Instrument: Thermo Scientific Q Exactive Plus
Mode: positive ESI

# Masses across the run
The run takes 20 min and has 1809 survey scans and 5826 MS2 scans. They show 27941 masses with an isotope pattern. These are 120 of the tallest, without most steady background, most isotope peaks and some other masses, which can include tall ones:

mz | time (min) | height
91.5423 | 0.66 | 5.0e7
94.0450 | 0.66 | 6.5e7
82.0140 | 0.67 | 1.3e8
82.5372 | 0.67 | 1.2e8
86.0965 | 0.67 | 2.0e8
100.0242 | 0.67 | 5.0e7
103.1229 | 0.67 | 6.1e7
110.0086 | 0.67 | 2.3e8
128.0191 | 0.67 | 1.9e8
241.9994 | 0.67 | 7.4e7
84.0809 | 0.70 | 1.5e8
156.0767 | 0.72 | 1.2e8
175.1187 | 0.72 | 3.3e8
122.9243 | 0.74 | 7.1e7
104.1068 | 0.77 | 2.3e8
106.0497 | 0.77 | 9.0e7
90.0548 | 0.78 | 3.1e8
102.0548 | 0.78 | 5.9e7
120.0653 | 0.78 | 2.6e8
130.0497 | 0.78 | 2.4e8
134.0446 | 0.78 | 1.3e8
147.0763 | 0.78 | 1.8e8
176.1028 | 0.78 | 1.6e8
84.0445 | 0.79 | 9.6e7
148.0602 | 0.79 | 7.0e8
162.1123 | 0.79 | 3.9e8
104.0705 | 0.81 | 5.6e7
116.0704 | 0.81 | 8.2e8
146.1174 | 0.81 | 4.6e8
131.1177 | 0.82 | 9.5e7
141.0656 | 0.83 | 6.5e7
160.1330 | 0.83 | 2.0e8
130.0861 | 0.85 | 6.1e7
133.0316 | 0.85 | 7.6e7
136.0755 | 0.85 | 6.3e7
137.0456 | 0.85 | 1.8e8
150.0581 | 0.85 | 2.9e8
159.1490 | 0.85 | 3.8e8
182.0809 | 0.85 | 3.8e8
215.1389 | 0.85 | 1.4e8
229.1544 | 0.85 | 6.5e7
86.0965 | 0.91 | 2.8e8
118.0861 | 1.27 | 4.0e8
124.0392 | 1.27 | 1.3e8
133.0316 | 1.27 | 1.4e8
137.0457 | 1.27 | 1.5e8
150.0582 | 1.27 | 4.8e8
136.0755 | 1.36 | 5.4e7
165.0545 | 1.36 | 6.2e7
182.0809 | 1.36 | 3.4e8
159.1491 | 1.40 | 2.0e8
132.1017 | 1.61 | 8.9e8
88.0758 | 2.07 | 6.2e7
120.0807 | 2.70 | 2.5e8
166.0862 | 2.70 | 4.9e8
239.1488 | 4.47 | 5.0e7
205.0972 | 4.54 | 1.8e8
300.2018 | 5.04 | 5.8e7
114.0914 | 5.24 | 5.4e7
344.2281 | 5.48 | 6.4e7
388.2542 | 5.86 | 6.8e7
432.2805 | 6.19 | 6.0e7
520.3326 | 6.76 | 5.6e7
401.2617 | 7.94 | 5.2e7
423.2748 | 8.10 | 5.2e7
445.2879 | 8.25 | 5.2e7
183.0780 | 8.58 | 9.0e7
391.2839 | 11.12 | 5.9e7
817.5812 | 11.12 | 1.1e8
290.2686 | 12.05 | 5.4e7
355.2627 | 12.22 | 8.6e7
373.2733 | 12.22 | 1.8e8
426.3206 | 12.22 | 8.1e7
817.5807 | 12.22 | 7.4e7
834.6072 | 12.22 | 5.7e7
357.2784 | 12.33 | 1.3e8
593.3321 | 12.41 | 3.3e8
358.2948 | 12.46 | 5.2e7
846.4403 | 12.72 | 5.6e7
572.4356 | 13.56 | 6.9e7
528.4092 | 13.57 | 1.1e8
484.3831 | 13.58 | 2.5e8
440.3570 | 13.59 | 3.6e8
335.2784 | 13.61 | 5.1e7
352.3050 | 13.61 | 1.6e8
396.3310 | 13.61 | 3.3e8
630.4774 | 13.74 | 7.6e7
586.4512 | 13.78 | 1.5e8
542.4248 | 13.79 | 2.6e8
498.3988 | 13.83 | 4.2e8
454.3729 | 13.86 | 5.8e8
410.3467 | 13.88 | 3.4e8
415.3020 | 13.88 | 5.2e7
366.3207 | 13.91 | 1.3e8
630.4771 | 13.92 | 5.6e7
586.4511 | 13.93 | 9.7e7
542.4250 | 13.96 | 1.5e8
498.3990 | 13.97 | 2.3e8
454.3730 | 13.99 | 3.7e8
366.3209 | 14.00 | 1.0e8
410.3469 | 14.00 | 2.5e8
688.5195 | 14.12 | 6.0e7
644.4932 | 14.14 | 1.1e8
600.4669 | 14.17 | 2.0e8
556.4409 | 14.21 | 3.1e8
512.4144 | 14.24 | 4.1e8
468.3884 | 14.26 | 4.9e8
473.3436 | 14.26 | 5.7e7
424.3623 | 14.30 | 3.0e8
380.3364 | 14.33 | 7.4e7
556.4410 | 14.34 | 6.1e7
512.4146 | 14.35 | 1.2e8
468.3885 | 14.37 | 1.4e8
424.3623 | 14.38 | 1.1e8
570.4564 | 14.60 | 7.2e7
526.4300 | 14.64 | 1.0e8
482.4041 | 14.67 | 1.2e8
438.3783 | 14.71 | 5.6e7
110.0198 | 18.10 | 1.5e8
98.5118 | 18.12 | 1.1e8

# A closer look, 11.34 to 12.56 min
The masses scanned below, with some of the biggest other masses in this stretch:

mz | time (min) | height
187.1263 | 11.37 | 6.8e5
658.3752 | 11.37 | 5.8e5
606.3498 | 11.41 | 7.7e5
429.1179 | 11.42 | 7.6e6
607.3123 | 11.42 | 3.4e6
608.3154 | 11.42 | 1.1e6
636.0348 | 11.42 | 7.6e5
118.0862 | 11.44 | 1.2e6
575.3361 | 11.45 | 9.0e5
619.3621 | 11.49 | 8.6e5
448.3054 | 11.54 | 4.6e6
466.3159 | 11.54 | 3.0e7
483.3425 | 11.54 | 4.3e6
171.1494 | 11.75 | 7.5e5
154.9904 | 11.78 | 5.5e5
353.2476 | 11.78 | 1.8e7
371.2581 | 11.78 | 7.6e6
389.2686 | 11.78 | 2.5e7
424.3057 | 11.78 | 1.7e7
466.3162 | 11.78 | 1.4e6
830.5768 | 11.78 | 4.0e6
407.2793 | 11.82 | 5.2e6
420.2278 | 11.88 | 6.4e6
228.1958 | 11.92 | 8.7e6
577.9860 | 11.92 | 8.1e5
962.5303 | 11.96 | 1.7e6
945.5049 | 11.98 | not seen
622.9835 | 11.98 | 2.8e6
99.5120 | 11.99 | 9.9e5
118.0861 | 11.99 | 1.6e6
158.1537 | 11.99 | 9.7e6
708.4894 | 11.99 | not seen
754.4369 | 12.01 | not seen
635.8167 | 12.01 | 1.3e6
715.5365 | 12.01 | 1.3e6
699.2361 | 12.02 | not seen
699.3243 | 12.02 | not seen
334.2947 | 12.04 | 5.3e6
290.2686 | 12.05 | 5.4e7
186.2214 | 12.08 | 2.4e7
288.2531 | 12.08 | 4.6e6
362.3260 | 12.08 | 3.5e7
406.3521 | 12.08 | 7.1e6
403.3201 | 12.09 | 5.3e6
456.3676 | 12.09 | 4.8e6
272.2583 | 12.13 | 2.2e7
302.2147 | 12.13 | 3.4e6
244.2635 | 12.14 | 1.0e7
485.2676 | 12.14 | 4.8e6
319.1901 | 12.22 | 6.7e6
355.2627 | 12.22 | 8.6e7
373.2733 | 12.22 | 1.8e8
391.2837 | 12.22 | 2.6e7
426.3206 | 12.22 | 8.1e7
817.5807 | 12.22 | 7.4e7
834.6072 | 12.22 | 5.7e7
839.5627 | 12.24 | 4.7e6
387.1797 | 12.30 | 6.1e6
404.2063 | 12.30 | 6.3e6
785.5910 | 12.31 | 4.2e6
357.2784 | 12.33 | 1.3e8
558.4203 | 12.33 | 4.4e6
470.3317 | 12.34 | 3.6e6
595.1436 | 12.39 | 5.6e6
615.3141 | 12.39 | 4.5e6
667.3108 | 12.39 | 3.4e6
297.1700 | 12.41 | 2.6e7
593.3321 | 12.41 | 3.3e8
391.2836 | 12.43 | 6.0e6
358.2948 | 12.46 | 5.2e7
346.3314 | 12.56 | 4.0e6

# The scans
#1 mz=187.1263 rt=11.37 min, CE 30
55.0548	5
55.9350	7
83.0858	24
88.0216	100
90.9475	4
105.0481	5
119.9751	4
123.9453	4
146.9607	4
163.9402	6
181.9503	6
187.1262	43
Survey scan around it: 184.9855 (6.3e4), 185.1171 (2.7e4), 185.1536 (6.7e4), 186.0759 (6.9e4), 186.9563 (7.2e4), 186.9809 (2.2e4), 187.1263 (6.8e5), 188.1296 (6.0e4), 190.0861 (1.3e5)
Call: Tentatively 3-cyclohexyl-1,1-dimethylthiourea, CN(C)C(=S)NC1CCCCC1 or a related isomer (C9H18N2S, [M+H]+). Estimated probability 0.52.
Assigned peaks:
- m/z 55.0548 C4H7+
- m/z 83.0858 C6H11+
- m/z 88.0216 C3H6NS+ (C6H13N lost)
- m/z 105.0481 C3H9N2S+ (C6H10 lost)
- m/z 187.1262 precursor
Chance of each structure for C9H18N2S [M+H]+:
- 3-cyclohexyl-1,1-dimethylthiourea, CN(C)C(=S)NC1CCCCC1 (0.47)
- something else (0.53)

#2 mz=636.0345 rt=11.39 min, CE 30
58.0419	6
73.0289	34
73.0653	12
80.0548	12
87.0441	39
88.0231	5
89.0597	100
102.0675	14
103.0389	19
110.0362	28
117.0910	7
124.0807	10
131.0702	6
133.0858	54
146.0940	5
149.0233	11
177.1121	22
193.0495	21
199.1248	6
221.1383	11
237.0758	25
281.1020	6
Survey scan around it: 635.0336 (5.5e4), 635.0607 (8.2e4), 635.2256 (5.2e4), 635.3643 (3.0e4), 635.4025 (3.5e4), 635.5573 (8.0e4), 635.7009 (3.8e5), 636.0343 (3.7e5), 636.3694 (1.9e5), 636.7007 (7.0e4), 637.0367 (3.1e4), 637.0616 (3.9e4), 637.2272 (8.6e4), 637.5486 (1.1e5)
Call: Small ions: 131.0702 C6H11O3+, 117.0910 C6H13O2+, 103.0389 C4H7O3+, 89.0597 C4H9O2+, 87.0441 C4H7O2+, 73.0653 C4H9O+, 73.0289 C3H5O2+. Formula: undetermined. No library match. The spectrum may be mixed.

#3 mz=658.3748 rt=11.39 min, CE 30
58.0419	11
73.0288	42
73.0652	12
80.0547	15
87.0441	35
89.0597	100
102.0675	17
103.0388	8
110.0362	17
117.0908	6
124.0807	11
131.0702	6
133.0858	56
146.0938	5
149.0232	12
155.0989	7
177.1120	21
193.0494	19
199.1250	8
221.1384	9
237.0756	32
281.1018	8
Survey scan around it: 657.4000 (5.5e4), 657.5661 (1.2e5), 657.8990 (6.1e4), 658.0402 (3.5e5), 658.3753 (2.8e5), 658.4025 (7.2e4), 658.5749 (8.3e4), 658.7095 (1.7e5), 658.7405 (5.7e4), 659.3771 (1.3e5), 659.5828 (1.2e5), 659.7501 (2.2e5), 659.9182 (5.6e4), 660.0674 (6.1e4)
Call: Small ions: 131.0702 C6H11O3+, 117.0908 C6H13O2+, 103.0388 C4H7O3+, 89.0597 C4H9O2+, 87.0441 C4H7O2+, 73.0652 C4H9O+, 73.0288 C3H5O2+. Formula: undetermined. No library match. The spectrum may be mixed.

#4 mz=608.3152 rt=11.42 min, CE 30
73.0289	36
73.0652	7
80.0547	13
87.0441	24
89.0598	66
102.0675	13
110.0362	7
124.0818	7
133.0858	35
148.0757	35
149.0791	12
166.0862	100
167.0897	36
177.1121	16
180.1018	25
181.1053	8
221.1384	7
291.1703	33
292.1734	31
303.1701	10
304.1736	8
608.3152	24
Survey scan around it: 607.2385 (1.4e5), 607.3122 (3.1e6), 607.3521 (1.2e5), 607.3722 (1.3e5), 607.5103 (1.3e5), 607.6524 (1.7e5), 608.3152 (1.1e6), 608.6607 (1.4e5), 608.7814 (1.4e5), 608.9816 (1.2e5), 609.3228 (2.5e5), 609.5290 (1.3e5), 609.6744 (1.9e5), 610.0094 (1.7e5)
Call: The ion is C33H43N4O7+. The selected precursor is its M+1 isotope peak. Estimated probability 0.90. The spectrum may be mixed.

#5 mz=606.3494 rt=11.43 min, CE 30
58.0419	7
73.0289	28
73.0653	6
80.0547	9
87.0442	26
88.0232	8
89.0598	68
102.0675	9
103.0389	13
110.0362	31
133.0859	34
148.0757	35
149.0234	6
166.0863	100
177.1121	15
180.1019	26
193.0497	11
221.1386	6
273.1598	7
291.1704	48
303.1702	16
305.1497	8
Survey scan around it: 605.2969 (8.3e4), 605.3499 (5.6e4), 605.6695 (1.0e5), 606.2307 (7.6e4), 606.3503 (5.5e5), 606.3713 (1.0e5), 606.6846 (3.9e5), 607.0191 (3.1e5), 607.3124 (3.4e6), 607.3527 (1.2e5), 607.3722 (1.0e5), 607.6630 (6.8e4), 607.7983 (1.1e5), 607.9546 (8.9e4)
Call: Ion formula probably C30H48N5O8+. The call may need more than this one scan. Estimated probability 0.58. The spectrum may be mixed.
Assigned peaks:
- m/z 73.0289 C3H5O2+
- m/z 73.0653 C4H9O+
- m/z 87.0442 C4H7O2+
- m/z 103.0389 C4H7O3+
- m/z 110.0362 C6H6O2+•
- m/z 148.0757 C9H10NO+
- m/z 149.0234 C8H5O3+
- m/z 166.0863 C9H12NO2+
- m/z 180.1019 C10H14NO2+
- m/z 193.0497 C10H9O4+
- m/z 273.1598 C16H21N2O2+
- m/z 291.1704 C16H23N2O3+
- m/z 303.1702 C17H23N2O3+
- m/z 305.1497 C16H21N2O4+

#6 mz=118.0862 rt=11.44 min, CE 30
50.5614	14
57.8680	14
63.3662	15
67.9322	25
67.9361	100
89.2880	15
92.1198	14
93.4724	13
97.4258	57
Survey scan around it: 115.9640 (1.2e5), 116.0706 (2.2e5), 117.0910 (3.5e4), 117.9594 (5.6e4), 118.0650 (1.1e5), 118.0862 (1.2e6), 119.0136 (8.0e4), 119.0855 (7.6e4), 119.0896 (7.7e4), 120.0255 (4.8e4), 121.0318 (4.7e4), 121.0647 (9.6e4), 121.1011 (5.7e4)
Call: The ion is C5H12NO2+. Much of the strong signal is not assigned to this ion.

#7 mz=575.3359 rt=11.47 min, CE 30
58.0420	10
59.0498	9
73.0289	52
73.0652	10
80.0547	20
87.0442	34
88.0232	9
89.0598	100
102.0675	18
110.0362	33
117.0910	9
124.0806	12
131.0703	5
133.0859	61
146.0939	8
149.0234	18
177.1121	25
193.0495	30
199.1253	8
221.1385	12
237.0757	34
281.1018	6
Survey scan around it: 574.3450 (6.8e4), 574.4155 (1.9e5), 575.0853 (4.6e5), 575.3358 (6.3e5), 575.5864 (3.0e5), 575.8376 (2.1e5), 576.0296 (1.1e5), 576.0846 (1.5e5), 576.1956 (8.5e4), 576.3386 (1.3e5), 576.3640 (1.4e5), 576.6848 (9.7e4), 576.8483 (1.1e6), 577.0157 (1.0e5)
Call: Small ions: 131.0703 C6H11O3+, 117.0910 C6H13O2+, 89.0598 C4H9O2+, 87.0442 C4H7O2+, 73.0652 C4H9O+, 73.0289 C3H5O2+, 59.0498 C3H7O+. Formula: undetermined. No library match. The spectrum may be mixed.

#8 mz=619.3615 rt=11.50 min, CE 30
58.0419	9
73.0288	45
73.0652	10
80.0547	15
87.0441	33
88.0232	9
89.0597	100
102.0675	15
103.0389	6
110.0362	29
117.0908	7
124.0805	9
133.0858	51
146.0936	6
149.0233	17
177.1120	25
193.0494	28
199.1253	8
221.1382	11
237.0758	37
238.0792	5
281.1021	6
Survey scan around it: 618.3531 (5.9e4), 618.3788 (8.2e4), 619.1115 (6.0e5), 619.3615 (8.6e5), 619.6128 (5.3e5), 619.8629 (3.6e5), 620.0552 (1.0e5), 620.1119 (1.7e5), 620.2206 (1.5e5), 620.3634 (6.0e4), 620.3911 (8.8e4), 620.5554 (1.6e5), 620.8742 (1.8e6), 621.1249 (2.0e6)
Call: Small ions: 117.0908 C6H13O2+, 103.0389 C4H7O3+, 89.0597 C4H9O2+, 87.0441 C4H7O2+, 73.0652 C4H9O+, 73.0288 C3H5O2+. Formula: undetermined. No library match. The spectrum may be mixed.

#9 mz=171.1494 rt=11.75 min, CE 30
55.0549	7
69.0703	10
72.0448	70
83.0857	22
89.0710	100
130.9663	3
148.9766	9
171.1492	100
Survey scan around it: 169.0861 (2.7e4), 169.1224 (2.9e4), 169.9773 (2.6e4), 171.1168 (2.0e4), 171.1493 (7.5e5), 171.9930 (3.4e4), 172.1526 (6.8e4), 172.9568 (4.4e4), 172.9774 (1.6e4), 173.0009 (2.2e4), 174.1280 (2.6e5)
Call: Ion C9H19N2O+, likely [M+H]+ of C9H18N2O; structure open. Estimated probability 0.90.
Assigned peaks:
- m/z 55.0549 C4H7+
- m/z 69.0703 C5H9+
- m/z 72.0448 C3H6NO+ (C6H13N lost)
- m/z 83.0857 C6H11+ (C3H8N2O lost)
- m/z 89.0710 C3H9N2O+ (C6H10 lost)
- m/z 171.1492 precursor
Chance of each structure for C9H18N2O [M+H]+:
- 3-Cyclohexyl-1,1-dimethylurea, CN(C)C(=O)NC1CCCCC1 (0.28)
- something else (0.72)

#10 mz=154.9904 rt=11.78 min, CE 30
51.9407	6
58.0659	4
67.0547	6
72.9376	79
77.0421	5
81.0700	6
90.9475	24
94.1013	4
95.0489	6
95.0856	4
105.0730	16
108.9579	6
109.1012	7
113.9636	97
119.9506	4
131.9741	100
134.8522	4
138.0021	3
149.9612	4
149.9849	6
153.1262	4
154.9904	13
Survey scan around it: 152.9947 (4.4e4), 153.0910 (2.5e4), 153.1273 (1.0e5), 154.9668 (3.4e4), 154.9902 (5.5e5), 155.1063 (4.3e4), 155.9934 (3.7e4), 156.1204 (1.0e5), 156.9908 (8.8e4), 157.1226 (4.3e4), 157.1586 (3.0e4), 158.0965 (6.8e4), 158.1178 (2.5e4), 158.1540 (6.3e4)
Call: Reads as inorganic or metal-containing ion. Estimated probability 0.80.

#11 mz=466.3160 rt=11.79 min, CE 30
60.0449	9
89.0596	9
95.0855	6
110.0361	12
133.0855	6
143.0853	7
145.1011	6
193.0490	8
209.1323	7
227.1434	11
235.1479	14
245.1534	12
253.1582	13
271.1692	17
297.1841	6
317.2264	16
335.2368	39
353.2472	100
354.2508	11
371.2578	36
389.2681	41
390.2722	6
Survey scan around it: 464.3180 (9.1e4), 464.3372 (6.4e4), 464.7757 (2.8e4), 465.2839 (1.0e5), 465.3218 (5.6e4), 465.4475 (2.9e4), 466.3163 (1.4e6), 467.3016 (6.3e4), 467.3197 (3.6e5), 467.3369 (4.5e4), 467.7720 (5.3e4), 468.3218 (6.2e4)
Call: Ion C26H44NO6+, likely [M+NH4]+ of C26H40O6; structure open. Estimated probability 0.85.
Assigned peaks:
- m/z 95.0855 C7H11+
- m/z 110.0361 C6H6O2+•
- m/z 143.0853 C11H11+
- m/z 145.1011 C11H13+
- m/z 193.0490 C10H9O4+
- m/z 209.1323 C16H17+
- m/z 227.1434 C16H19O+
- m/z 235.1479 C18H19+
- m/z 245.1534 C16H21O2+
- m/z 253.1582 C18H21O+
- m/z 317.2264 C24H29+
- m/z 335.2368 C24H31O+
- m/z 353.2472 C24H33O2+
- m/z 371.2578 C24H35O3+
- m/z 389.2681 C24H37O4+ (C2H7NO2 lost)
Chance of each structure for C26H40O6 [M+NH4]+:
- CC(=O)OC1CC2CC(O)CCC2(C)C2CC(=O)C3(C)C(C(C)CCC(=O)O)CCC3C12 (0.08)
- CC(=O)OC1CC2C(C(=O)CC3CC(O)CCC32C)C2CCC(C(C)CCC(=O)O)C12C (in silico) (0.03)
- something else (0.89)

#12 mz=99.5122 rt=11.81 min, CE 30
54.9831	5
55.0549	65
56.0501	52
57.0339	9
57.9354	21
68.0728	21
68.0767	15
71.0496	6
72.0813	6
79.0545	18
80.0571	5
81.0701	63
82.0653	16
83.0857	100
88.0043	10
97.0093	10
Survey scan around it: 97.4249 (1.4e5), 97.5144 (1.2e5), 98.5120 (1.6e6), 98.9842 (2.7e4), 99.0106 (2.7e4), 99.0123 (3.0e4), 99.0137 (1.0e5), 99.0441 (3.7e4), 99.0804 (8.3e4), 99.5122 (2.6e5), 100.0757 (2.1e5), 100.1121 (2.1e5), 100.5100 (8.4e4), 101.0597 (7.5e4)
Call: Formula: undetermined. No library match. The spectrum may be mixed.

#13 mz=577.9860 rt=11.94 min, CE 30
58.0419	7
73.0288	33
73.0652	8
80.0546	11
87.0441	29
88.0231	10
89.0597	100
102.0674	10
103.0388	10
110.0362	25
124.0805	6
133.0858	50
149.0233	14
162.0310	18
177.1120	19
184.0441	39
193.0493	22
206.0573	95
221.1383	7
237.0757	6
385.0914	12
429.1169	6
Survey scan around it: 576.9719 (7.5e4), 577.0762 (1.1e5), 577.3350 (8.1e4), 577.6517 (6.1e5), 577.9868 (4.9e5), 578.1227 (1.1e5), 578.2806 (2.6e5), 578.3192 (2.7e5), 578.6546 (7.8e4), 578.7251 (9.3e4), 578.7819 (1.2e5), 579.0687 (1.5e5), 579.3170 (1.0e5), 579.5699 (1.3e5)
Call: Small ions: 103.0388 C4H7O3+, 89.0597 C4H9O2+, 87.0441 C4H7O2+, 73.0652 C4H9O+, 73.0288 C3H5O2+. Formula: undetermined. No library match. The spectrum may be mixed.

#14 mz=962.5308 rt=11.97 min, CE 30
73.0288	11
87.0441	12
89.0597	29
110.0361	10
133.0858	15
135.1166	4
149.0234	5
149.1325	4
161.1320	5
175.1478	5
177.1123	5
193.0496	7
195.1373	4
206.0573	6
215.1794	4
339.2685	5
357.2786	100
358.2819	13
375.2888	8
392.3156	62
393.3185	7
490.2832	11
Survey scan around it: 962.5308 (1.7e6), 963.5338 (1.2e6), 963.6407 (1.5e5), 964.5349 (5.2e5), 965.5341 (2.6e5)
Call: Ion formula probably C48H84NO14S2+. Another ion of the same compound would help confirm this. Estimated probability 0.69.
Assigned peaks:
- m/z 73.0288 C3H5O2+
- m/z 87.0441 C4H7O2+
- m/z 149.0234 C8H5O3+
- m/z 149.1325 C11H17+
- m/z 161.1320 C12H17+
- m/z 175.1478 C13H19+
- m/z 193.0496 C10H9O4+
- m/z 339.2685 C24H35O+
- m/z 357.2786 C24H37O2+
- m/z 375.2888 C24H39O3+
- m/z 392.3156 C24H42NO3+
- m/z 490.2832 C24H44NO7S+

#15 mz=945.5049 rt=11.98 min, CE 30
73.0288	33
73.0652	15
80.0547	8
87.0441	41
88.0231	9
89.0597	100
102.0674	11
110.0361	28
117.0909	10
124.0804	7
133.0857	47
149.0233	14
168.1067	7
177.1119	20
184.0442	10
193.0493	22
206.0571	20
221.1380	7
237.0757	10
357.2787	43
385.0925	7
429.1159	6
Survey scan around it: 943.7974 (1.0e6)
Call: Ion formula probably C48H81O14S2+. Another ion of the same compound would help confirm this. Estimated probability 0.65.
Assigned peaks:
- m/z 73.0288 C3H5O2+
- m/z 73.0652 C4H9O+
- m/z 87.0441 C4H7O2+
- m/z 110.0361 C6H6O2+•
- m/z 117.0909 C6H13O2+
- m/z 149.0233 C8H5O3+
- m/z 193.0493 C10H9O4+
- m/z 206.0571 C11H10O4+•
- m/z 357.2787 C24H37O2+
- m/z 429.1159 C26H21O4S+

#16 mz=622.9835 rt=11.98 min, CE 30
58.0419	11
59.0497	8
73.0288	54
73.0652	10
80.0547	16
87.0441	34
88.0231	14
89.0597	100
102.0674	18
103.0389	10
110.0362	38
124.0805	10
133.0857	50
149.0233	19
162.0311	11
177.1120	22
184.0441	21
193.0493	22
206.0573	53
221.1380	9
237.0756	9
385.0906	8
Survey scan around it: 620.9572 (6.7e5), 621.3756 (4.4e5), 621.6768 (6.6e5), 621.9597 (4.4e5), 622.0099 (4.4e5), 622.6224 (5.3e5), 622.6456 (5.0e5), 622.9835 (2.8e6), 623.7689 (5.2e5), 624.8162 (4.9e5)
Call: Small ions: 103.0389 C4H7O3+, 89.0597 C4H9O2+, 87.0441 C4H7O2+, 73.0652 C4H9O+, 73.0288 C3H5O2+, 59.0497 C3H7O+. Formula candidates: C20H17O19P2+, score 0.14. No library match.

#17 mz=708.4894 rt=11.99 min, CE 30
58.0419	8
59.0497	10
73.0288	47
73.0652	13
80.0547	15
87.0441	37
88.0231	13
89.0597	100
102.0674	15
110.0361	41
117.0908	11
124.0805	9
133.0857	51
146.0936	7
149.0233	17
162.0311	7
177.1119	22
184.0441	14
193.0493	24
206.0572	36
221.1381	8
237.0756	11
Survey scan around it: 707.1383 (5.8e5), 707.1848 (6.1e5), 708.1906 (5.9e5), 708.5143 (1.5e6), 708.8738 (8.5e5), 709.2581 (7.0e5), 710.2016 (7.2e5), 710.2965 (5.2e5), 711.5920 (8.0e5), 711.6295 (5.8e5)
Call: Formula candidates: C36H70NO12+, score 0.56. If C36H70NO12+: assigned ions: 237.0756 C12H13O5+, 221.1381 C10H21O5+, 193.0493 C10H9O4+, 177.1119 C8H17O4+, 149.0233 C8H5O3+, 117.0908 C6H13O2+, 89.0597 C4H9O2+, 87.0441 C4H7O2+, 73.0652 C4H9O+, 73.0288 C3H5O2+, 59.0497 C3H7O+. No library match.

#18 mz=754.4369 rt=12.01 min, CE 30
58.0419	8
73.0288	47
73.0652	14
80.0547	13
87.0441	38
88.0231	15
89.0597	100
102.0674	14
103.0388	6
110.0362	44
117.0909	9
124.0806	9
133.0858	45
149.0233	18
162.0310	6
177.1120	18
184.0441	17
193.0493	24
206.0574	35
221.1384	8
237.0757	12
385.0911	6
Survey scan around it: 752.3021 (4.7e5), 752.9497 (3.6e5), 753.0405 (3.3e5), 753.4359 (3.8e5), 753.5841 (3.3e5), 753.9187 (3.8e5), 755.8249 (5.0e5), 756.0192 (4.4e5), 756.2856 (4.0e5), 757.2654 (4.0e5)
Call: Small ions: 117.0909 C6H13O2+, 103.0388 C4H7O3+, 89.0597 C4H9O2+, 87.0441 C4H7O2+, 73.0652 C4H9O+, 73.0288 C3H5O2+. Formula candidates: C39H64NO13+, score 0.38. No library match.

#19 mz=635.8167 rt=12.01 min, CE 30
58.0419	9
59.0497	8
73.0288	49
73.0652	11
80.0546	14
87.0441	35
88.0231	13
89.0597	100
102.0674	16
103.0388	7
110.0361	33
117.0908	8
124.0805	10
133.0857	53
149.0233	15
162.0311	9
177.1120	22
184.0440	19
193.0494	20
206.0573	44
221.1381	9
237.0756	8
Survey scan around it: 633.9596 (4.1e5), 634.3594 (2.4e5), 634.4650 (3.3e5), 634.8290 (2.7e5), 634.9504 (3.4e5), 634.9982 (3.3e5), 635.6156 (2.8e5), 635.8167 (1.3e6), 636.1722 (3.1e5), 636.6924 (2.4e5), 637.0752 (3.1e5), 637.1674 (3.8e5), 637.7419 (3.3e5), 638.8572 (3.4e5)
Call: Small ions: 117.0908 C6H13O2+, 103.0388 C4H7O3+, 89.0597 C4H9O2+, 87.0441 C4H7O2+, 73.0652 C4H9O+, 73.0288 C3H5O2+, 59.0497 C3H7O+. Formula: undetermined. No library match.

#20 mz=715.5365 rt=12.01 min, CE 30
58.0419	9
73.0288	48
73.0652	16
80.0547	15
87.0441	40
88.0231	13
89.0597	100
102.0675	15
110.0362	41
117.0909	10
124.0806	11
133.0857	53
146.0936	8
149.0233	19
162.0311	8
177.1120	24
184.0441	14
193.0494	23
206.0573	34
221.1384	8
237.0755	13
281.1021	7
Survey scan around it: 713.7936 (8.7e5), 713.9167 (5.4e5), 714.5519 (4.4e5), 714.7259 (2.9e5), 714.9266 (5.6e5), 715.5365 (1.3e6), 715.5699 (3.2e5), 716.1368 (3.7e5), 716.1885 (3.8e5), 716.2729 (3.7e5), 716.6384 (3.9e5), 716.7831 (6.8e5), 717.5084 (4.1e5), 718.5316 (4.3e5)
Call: Tentatively the lipid PE-Cer 35:0;O3 (C37H77N2O7P, [M+Na]+). The call may need more than this one scan. Estimated probability 0.51. The spectrum may be mixed.
Assigned peaks:
- m/z 73.0288 C3H5O2+
- m/z 73.0652 C4H9O+
- m/z 87.0441 C4H7O2+
- m/z 117.0909 C6H13O2+

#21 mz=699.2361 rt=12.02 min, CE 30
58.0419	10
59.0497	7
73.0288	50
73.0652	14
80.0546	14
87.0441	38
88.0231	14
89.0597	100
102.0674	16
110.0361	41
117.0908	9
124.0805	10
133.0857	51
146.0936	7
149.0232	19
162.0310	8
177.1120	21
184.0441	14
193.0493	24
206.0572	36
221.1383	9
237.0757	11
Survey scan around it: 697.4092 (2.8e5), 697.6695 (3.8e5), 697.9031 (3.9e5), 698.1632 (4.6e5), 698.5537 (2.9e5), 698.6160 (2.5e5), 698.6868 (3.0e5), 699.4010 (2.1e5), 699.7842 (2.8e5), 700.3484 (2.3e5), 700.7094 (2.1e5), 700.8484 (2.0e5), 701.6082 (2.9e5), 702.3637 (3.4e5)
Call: Small ions: 117.0908 C6H13O2+, 89.0597 C4H9O2+, 87.0441 C4H7O2+, 73.0652 C4H9O+, 73.0288 C3H5O2+, 59.0497 C3H7O+. Formula candidates: C28H43O20+, score 0.20; C29H39N4O16+, score 0.09. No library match.

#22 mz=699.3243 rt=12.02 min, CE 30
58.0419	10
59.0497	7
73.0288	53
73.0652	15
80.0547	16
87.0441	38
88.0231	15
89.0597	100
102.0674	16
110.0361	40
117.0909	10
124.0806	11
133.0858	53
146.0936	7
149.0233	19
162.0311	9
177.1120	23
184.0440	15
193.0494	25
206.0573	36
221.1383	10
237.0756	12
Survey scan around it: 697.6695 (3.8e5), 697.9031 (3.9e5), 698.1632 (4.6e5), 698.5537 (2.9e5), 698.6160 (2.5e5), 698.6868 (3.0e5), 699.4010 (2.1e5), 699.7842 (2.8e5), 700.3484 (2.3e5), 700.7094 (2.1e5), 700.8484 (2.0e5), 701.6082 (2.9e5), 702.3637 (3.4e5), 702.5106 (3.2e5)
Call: Small ions: 117.0909 C6H13O2+, 89.0597 C4H9O2+, 87.0441 C4H7O2+, 73.0652 C4H9O+, 73.0288 C3H5O2+, 59.0497 C3H7O+. Formula candidates: C34H51O15+, score 0.15. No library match.

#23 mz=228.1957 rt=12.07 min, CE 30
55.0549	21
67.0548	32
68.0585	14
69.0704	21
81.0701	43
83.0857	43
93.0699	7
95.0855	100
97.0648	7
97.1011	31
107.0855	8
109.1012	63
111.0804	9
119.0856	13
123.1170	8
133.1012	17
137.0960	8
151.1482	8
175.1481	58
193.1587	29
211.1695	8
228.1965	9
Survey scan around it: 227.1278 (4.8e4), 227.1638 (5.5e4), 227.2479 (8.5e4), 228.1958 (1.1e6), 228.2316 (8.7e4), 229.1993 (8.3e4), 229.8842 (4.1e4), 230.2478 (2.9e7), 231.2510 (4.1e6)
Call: The ion is C13H26NO2+. Estimated probability 1.00.
Assigned peaks:
- m/z 55.0549 C4H7+
- m/z 67.0548 C5H7+
- m/z 69.0704 C5H9+
- m/z 81.0701 C6H9+
- m/z 83.0857 C6H11+
- m/z 93.0699 C7H9+
- m/z 95.0855 C7H11+
- m/z 97.0648 C6H9O+
- m/z 97.1011 C7H13+
- m/z 107.0855 C8H11+
- m/z 109.1012 C8H13+
- m/z 111.0804 C7H11O+
- m/z 119.0856 C9H11+
- m/z 123.1170 C9H15+
- m/z 151.1482 C11H19+ (C2H7NO2 lost)
- m/z 175.1481 C13H19+ (2 H2O + NH3 lost)
- m/z 193.1587 C13H21O+ (H2O + NH3 lost)
- m/z 211.1695 C13H23O2+ (NH3 lost)
- m/z 228.1965 precursor

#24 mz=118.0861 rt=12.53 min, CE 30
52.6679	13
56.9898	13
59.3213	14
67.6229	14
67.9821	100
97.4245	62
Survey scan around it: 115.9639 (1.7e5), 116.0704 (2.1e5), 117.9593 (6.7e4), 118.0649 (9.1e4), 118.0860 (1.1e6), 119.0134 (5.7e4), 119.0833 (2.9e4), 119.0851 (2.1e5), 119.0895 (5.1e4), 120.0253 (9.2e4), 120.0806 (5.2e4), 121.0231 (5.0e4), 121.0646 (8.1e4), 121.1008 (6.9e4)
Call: Ion formula probably C5H12NO2+. This scan alone may not settle the call. Much of the strong signal is not assigned to this ion.

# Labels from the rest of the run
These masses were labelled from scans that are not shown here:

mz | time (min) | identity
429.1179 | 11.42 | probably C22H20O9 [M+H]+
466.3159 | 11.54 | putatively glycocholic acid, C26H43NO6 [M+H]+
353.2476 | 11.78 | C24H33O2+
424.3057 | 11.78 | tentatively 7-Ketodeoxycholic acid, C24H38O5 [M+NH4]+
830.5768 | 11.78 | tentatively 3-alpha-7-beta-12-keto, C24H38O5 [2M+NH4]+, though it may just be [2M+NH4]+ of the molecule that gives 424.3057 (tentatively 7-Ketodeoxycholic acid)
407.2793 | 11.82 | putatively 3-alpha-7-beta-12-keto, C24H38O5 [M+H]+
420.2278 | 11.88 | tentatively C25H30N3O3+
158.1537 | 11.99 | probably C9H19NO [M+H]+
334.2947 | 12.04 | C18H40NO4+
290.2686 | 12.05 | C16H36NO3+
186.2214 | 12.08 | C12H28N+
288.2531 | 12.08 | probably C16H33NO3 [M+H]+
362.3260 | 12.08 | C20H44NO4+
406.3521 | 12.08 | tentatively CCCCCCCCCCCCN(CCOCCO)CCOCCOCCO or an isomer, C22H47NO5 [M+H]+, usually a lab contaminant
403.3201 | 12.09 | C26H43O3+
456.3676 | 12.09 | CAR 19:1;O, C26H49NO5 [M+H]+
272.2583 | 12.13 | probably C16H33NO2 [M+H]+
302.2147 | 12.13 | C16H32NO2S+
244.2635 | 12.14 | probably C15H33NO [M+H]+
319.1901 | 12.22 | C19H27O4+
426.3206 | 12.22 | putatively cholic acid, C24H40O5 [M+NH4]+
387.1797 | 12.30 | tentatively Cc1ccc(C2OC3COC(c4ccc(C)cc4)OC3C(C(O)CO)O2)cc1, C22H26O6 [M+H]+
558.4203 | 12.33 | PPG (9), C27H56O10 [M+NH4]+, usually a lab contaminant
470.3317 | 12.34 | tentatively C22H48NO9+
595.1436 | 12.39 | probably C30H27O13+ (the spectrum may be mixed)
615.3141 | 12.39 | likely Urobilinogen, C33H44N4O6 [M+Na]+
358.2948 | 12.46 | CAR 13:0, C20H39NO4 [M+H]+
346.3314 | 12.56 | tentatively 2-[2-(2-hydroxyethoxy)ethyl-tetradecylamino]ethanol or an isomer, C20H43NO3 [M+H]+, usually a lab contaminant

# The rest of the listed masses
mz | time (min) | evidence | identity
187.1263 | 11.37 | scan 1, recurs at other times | tentatively 3-cyclohexyl-1,1-dimethylthiourea or an isomer, C9H18N2S [M+H]+ (perhaps background, or a peak's tail)
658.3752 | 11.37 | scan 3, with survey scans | probably an isotope peak of 658.0402
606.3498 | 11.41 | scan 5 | tentatively C30H48N5O8+ (the spectrum may be mixed)
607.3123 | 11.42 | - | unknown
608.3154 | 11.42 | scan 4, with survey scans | probably an isotope peak of 607.3123
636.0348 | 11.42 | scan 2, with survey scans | probably an isotope peak of 635.7004
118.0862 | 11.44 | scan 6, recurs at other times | probably C5H12NO2+ (the spectrum may be mixed) (perhaps background, or a peak's tail)
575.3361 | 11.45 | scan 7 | unknown
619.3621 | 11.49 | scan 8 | unknown
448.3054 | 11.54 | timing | probably [M+H-H2O]+ of the molecule that gives 466.3159 (putatively glycocholic acid)
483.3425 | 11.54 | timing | probably [M+NH4]+ of the molecule that gives 466.3159 (putatively glycocholic acid)
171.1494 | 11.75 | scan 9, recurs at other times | probably C9H18N2O [M+H]+ (perhaps background, or a peak's tail)
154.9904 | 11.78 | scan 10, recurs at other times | probably an inorganic or metal-containing ion (perhaps background, or a peak's tail)
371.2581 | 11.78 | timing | probably [M+H-2H2O]+ of the molecule that gives 424.3057 (tentatively 7-Ketodeoxycholic acid)
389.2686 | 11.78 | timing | probably [M+H-H2O]+ of the molecule that gives 424.3057 (tentatively 7-Ketodeoxycholic acid)
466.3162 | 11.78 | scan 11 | probably C26H40O6 [M+NH4]+
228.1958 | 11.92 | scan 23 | C13H26NO2+
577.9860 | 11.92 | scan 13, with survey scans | probably an isotope peak of 577.6516
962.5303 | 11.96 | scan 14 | tentatively C48H84NO14S2+
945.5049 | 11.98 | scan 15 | tentatively C48H81O14S2+ (not in the survey scan, so doubtful)
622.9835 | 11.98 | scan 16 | unknown
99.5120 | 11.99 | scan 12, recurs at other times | unknown (perhaps background, or a peak's tail)
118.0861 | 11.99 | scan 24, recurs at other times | tentatively C5H12NO2+ (the spectrum may be mixed) (perhaps background, or a peak's tail)
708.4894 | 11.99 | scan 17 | unknown
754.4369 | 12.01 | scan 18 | unknown
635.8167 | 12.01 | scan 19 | unknown
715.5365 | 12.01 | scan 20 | tentatively PE-Cer 35:0;O3, C37H77N2O7P [M+Na]+ (the spectrum may be mixed)
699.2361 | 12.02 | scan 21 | unknown
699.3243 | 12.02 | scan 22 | unknown
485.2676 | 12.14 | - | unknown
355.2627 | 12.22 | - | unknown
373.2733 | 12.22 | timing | probably [M+H-2H2O]+ of the molecule that gives 426.3206 (putatively cholic acid)
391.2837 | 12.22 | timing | probably [M+H-H2O]+ of the molecule that gives 426.3206 (putatively cholic acid)
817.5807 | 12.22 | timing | probably [2M+H]+ of the molecule that gives 426.3206 (putatively cholic acid)
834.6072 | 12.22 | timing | probably [2M+NH4]+ of the molecule that gives 426.3206 (putatively cholic acid)
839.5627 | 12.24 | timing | probably [2M+Na]+ of the molecule that gives 426.3206 (putatively cholic acid)
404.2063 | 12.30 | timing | probably [M+NH4]+ of the molecule that gives 387.1797 (C22H26O6)
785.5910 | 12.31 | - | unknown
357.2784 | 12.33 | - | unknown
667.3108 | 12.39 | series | likely an ethoxylated polymer, one of a series 44.026 Da apart in neutral mass
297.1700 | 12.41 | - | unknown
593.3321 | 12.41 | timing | probably [M+H]+ of the molecule that gives 615.3141 (likely Urobilinogen)
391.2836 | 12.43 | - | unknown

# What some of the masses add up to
- At 11.54 min, 3 masses probably come from one molecule, putatively glycocholic acid (C26H43NO6): 466.3159 [M+H]+, 483.3425 [M+NH4]+ and 448.3054 [M+H-H2O]+.
- At 11.78 min, 3 masses probably come from one molecule, tentatively 7-Ketodeoxycholic acid (C24H38O5): 424.3057 [M+NH4]+, 389.2686 [M+H-H2O]+ and 371.2581 [M+H-2H2O]+.
- At 12.22 min, 6 masses probably come from one molecule, putatively cholic acid (C24H40O5): 426.3206 [M+NH4]+, 391.2837 [M+H-H2O]+, 373.2733 [M+H-2H2O]+, 817.5807 [2M+H]+, 839.5627 [2M+Na]+ and 834.6072 [2M+NH4]+.
- At 12.30 min, 2 masses probably come from one molecule, tentatively Cc1ccc(C2OC3COC(c4ccc(C)cc4)OC3C(C(O)CO)O2)cc1 (C22H26O6): 387.1797 [M+H]+ and 404.2063 [M+NH4]+.
- At 12.39 min, 2 masses probably come from one molecule, likely Urobilinogen (C33H44N4O6): 615.3141 [M+Na]+ and 593.3321 [M+H]+.